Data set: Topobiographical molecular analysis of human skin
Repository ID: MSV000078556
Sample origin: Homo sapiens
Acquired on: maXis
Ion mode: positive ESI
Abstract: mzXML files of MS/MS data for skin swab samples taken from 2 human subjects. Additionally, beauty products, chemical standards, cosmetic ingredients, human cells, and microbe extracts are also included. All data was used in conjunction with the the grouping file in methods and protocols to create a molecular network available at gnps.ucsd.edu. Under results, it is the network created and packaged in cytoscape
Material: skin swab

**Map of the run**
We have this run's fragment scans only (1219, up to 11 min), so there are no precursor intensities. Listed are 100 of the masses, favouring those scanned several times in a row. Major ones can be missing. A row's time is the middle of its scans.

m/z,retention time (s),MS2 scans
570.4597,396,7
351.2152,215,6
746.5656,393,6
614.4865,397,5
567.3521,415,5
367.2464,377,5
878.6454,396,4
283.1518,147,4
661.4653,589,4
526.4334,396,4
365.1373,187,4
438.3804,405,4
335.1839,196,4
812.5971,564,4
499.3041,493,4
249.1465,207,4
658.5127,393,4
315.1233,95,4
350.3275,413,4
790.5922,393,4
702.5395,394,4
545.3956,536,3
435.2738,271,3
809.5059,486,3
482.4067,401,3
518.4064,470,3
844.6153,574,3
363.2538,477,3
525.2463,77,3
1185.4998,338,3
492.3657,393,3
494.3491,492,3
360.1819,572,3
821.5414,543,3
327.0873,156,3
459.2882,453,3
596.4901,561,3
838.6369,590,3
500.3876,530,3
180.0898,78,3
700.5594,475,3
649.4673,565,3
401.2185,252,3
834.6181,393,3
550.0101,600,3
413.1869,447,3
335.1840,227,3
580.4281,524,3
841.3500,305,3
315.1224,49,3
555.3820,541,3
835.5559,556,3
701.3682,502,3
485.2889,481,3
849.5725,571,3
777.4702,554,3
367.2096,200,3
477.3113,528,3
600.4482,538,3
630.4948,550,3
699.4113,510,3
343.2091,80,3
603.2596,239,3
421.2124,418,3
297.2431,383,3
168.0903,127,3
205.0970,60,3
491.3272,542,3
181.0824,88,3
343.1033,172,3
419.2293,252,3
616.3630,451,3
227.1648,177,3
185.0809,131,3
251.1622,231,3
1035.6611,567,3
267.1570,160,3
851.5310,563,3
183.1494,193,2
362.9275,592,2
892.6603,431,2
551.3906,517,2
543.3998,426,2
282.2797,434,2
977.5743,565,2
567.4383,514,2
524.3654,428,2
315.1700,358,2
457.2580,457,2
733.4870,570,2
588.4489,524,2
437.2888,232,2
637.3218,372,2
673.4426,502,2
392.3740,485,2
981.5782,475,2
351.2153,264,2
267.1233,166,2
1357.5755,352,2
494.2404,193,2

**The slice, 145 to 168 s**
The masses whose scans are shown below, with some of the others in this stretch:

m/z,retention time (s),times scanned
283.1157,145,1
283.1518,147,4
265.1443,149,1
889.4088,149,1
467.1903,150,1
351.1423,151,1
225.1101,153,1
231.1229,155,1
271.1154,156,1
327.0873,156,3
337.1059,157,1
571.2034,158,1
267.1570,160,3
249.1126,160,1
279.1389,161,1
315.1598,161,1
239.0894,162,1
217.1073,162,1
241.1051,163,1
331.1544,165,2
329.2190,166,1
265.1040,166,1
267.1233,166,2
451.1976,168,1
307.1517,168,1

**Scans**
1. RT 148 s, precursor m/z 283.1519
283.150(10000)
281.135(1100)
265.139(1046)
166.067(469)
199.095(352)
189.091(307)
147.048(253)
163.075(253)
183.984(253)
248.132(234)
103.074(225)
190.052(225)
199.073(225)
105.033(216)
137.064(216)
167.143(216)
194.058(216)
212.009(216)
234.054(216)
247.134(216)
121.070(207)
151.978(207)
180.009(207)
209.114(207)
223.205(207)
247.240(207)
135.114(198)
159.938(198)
Ion formula probably C15H23O5+. This scan alone may not settle the call.

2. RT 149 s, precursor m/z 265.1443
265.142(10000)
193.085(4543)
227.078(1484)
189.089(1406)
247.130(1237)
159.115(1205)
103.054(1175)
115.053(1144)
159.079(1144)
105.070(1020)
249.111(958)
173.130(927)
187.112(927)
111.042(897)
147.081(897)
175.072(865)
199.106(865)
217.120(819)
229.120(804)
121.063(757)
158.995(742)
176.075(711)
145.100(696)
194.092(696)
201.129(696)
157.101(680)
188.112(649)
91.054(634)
Likely formula C15H20O4 ([M+H]+, ion C15H21O4+). Estimated probability 0.72.
Peak formulas, by exact mass:
91.054 C7H7+
103.054 C8H7+
105.070 C8H9+
111.042 C6H7O2+
115.053 C9H7+
121.063 C8H9O+
145.100 C11H13+
147.081 C10H11O+
157.101 C12H13+
159.079 C11H11O+
159.115 C12H15+
173.130 C13H17+ loss of C2H4O4
187.112 C13H15O+ loss of C2H6O3
189.089 C12H13O2+ loss of C3H8O2
193.085 C11H13O3+ loss of C4H8O
217.120 C14H17O2+ loss of CH4O2
229.120 C15H17O2+ loss of 2 H2O
247.130 C15H19O3+ loss of H2O
249.111 C14H17O4+ loss of CH4
265.142 C15H21O4+ precursor

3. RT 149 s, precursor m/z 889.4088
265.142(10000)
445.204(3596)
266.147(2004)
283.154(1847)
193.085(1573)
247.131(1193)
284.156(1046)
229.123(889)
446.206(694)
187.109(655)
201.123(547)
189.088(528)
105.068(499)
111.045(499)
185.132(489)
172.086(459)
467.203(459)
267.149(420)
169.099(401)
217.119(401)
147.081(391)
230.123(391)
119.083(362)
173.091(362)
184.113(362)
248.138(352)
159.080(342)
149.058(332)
Ion formula probably C42H65O20+. Estimated probability 0.68.
Peak formulas, by exact mass:
105.068 C8H9+
111.045 C6H7O2+
169.099 C13H13+
185.132 C14H17+
187.109 C13H15O+
189.088 C12H13O2+
193.085 C11H13O3+
217.119 C14H17O2+
229.123 C15H17O2+
247.131 C15H19O3+
265.142 C15H21O4+
283.154 C15H23O5+
445.204 C21H33O10+

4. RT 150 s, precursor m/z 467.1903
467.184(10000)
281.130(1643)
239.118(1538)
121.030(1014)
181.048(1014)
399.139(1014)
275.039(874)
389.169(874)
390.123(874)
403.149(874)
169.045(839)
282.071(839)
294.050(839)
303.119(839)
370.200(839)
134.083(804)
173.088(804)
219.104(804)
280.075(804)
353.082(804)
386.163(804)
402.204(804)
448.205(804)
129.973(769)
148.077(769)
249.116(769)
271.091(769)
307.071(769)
Ion formula probably C21H32NaO10+. This ion alone may not settle the call.

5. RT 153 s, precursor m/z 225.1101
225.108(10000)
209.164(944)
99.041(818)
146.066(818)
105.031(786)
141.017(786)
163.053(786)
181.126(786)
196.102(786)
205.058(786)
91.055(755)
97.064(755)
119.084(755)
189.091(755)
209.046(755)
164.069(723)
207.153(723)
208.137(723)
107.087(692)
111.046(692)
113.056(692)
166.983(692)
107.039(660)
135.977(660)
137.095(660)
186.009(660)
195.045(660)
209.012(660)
Ion formula probably C12H17O4+. The call may need more than this one scan.

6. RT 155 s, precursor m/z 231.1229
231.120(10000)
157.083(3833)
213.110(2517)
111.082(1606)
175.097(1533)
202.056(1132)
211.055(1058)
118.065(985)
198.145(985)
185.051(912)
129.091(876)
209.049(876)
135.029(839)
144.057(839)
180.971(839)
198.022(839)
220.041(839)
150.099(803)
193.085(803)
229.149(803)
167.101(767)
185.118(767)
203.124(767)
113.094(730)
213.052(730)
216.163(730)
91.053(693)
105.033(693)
Ion formula probably C11H19O5+. This scan alone may not settle the call.

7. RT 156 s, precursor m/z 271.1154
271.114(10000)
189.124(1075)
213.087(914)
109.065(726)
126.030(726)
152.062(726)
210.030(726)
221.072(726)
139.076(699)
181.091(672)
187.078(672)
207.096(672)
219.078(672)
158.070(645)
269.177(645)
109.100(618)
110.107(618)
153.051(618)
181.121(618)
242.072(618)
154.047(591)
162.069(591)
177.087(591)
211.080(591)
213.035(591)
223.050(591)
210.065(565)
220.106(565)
Ion formula C11H20NaO6+; adduct and structure open. This ion alone may not settle the call.

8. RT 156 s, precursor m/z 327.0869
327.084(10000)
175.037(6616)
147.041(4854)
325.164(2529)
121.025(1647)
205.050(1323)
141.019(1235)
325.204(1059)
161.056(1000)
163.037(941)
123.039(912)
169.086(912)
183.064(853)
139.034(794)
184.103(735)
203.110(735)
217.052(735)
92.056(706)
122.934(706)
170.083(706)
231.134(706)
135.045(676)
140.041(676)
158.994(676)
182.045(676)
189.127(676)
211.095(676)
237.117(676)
Ion formula probably C18H15O6+. This scan alone may not settle the call.

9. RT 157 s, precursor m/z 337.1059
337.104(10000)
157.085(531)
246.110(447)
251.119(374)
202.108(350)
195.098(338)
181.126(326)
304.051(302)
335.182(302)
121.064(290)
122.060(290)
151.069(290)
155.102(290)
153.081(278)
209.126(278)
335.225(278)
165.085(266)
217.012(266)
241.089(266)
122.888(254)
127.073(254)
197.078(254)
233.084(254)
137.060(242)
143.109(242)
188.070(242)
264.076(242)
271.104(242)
Ion formula probably C18H18NaO5+. This ion alone may not settle the call.

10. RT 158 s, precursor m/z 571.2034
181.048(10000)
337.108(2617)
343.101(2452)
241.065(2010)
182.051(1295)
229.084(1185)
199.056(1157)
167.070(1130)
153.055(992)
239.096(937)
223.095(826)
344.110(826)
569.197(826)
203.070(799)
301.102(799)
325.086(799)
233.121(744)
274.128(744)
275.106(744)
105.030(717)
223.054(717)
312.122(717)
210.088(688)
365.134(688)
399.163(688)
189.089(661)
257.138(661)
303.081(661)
Ion formula probably C26H35O14+. Estimated probability 0.59.
Peak formulas, by exact mass:
153.055 C8H9O3+
167.070 C9H11O3+
181.048 C9H9O4+
189.089 C12H13O2+
203.070 C12H11O3+
223.095 C12H15O4+
229.084 C14H13O3+
257.138 C13H21O5+
275.106 C19H15O2+
325.086 C15H17O8+
337.108 C13H21O10+
343.101 C15H19O9+
399.163 C19H27O9+

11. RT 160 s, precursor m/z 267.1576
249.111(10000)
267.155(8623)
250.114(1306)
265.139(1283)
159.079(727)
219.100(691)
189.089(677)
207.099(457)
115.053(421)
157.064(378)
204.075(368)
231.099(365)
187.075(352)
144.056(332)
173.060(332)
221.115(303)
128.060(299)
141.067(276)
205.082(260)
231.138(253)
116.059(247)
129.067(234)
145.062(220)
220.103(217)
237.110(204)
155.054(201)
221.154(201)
Ion formula probably C15H23O4+. This scan alone may not settle the call. Much of the strong signal is not assigned to this ion.

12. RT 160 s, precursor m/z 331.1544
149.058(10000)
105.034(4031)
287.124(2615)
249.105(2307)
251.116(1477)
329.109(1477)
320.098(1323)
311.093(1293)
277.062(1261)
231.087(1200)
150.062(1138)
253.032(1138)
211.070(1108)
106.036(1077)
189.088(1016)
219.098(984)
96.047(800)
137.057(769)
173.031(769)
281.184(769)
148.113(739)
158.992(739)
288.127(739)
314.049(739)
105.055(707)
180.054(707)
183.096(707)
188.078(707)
Ion formula probably C19H23O5+. This scan alone may not settle the call. Estimated probability 0.79.
Peak formulas, by exact mass:
105.034 C7H5O+
105.055 C4H9O3+
137.057 C8H9O2+
149.058 C9H9O2+
189.088 C12H13O2+
219.098 C13H15O3+
287.124 C17H19O4+ loss of C2H4O

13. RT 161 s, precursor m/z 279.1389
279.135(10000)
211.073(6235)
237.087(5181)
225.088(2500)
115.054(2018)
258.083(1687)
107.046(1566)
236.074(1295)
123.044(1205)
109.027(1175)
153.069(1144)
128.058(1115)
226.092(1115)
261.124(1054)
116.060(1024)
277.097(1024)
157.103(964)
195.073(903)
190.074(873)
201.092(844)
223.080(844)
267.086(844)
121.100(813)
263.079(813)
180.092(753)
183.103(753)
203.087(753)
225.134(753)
Ion formula C19H19O2+; adduct and structure open. This scan alone may not settle the call.

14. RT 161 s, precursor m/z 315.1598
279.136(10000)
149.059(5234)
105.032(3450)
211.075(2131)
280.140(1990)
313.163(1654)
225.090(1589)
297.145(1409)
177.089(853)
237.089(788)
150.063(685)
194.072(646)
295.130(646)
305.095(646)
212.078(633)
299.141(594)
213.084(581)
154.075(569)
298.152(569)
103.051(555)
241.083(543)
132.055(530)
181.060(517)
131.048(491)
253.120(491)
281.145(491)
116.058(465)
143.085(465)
Likely formula C19H22O4 ([M+H]+, ion C19H23O4+). Estimated probability 0.81.
Peak formulas, by exact mass:
105.032 C7H5O+
131.048 C9H7O+
143.085 C11H11+
149.059 C9H9O2+
177.089 C11H13O2+
211.075 C14H11O2+
225.090 C15H13O2+ loss of C4H10O2
237.089 C16H13O2+
241.083 C15H13O3+ loss of C4H10O
253.120 C17H17O2+ loss of C2H6O2
279.136 C19H19O2+ loss of 2 H2O
297.145 C19H21O3+ loss of H2O

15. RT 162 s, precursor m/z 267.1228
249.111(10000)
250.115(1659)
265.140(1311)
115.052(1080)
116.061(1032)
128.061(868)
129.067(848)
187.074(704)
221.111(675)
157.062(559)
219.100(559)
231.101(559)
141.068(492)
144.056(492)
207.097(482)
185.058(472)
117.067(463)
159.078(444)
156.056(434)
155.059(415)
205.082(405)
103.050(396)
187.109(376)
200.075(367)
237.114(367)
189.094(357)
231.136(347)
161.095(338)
Ion formula probably C14H19O5+. This scan alone may not settle the call. Estimated probability 0.67.
Peak formulas, by exact mass:
115.052 C9H7+
141.068 C11H9+
157.062 C11H9O+
159.078 C11H11O+
185.058 C12H9O2+
187.074 C12H11O2+
219.100 C13H15O3+ loss of CH4O2
231.101 C14H15O3+ loss of 2 H2O
249.111 C14H17O4+ loss of H2O

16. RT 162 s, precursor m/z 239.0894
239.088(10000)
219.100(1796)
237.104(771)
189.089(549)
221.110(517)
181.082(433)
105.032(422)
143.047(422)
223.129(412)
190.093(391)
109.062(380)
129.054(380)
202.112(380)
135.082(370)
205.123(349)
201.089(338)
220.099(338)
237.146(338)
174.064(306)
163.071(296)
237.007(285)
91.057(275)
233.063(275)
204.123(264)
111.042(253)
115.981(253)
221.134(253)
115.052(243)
Ion formula probably C10H16NaO5+. This ion alone may not settle the call.

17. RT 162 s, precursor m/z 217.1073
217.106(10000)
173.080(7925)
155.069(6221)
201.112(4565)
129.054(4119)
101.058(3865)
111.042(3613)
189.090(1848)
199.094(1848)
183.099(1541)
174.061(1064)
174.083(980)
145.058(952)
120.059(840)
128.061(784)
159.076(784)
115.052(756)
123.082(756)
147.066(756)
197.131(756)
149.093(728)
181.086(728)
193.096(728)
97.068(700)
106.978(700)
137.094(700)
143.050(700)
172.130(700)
Tentatively Lactone G (AA-DEG), O=C1CCCCC(=O)OCCOCCO1 (C10H16O5, [M+H]+). This scan alone may not settle the call. Estimated probability 0.55.
Ranked candidates for C10H16O5 [M+H]+:
Lactone G (AA-DEG), O=C1CCCCC(=O)OCCOCCO1 (55%)
not listed (45%)
Peak formulas, by exact mass:
101.058 C5H9O2+
111.042 C6H7O2+
115.052 C9H7+
123.082 C8H11O+ loss of C2H6O4
129.054 C6H9O3+ loss of C4H8O2
137.094 C9H13O+ loss of CH4O4
147.066 C6H11O4+ loss of C4H6O
155.069 C8H11O3+ loss of C2H6O2
173.080 C8H13O4+ loss of C2H4O
181.086 C10H13O3+ loss of 2 H2O
199.094 C10H15O4+ loss of H2O
217.106 C10H17O5+ precursor

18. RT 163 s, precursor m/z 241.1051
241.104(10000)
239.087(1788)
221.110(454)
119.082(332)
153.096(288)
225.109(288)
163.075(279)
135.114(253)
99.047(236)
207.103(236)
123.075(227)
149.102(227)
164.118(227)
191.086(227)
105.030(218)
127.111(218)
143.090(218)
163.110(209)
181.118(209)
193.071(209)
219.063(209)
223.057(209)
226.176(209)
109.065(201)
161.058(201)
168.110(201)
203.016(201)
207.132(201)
Ion formula C10H18NaO5+; adduct and structure open. This ion alone may not settle the call.

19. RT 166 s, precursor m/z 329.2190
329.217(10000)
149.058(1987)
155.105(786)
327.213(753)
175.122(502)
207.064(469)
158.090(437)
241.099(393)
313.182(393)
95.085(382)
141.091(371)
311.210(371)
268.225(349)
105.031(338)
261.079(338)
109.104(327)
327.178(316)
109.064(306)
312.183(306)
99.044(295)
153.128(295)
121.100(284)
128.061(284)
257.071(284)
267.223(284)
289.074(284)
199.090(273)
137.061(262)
Ion formula probably C15H29N4O4+. The call may need more than this one scan. Estimated probability 0.55.
Peak formulas, by exact mass:
95.085 C7H11+
99.044 C5H7O2+
109.064 C7H9O+
121.100 C9H13+
141.091 C8H13O2+
149.058 C9H9O2+
153.128 C10H17O+
155.105 C9H15O2+
158.090 C6H12N3O2+
175.122 C11H15N2+
313.182 C14H25N4O4+ loss of CH4

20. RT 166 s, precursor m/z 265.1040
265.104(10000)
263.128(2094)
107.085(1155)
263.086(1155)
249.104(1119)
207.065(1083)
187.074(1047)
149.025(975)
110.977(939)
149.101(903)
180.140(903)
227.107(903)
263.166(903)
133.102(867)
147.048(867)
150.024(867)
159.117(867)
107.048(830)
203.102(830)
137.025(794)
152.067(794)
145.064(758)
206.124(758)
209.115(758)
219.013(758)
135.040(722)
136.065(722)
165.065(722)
Ion formula probably C14H17O5+. This scan alone may not settle the call.

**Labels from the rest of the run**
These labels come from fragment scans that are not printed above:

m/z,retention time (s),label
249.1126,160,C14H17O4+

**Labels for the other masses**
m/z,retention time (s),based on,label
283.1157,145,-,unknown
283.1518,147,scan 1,tentatively C15H23O5+
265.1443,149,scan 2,probably C15H20O4 [M+H]+
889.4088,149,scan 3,tentatively C42H65O20+
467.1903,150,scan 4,tentatively C21H32NaO10+
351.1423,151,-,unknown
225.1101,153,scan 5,tentatively C12H17O4+
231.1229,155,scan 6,tentatively C11H19O5+
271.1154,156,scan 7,probably C11H20NaO6+
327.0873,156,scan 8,tentatively C18H15O6+
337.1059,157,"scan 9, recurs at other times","tentatively C18H18NaO5+ (perhaps background, or a peak's tail)"
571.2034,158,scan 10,tentatively C26H35O14+
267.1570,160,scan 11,tentatively C15H23O4+ (the spectrum may be mixed)
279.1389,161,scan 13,probably C19H19O2+
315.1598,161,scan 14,probably C19H22O4 [M+H]+
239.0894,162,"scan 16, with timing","probably [M+Na]+ of the molecule that gives 217.1073 (tentatively Lactone G (AA-DEG)), usually a lab contaminant"
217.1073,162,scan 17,"tentatively Lactone G (AA-DEG), C10H16O5 [M+H]+, usually a lab contaminant"
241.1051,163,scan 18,probably C10H18NaO5+
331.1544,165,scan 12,tentatively C19H23O5+
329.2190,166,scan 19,tentatively C15H29N4O4+
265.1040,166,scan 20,tentatively C14H17O5+
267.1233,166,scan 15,tentatively C14H19O5+
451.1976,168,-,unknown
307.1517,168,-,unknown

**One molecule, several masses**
- At 162 s, 2 masses probably come from one molecule, tentatively Lactone G (AA-DEG) (C10H16O5), usually a lab contaminant: 217.1073 [M+H]+ and 239.0894 [M+Na]+.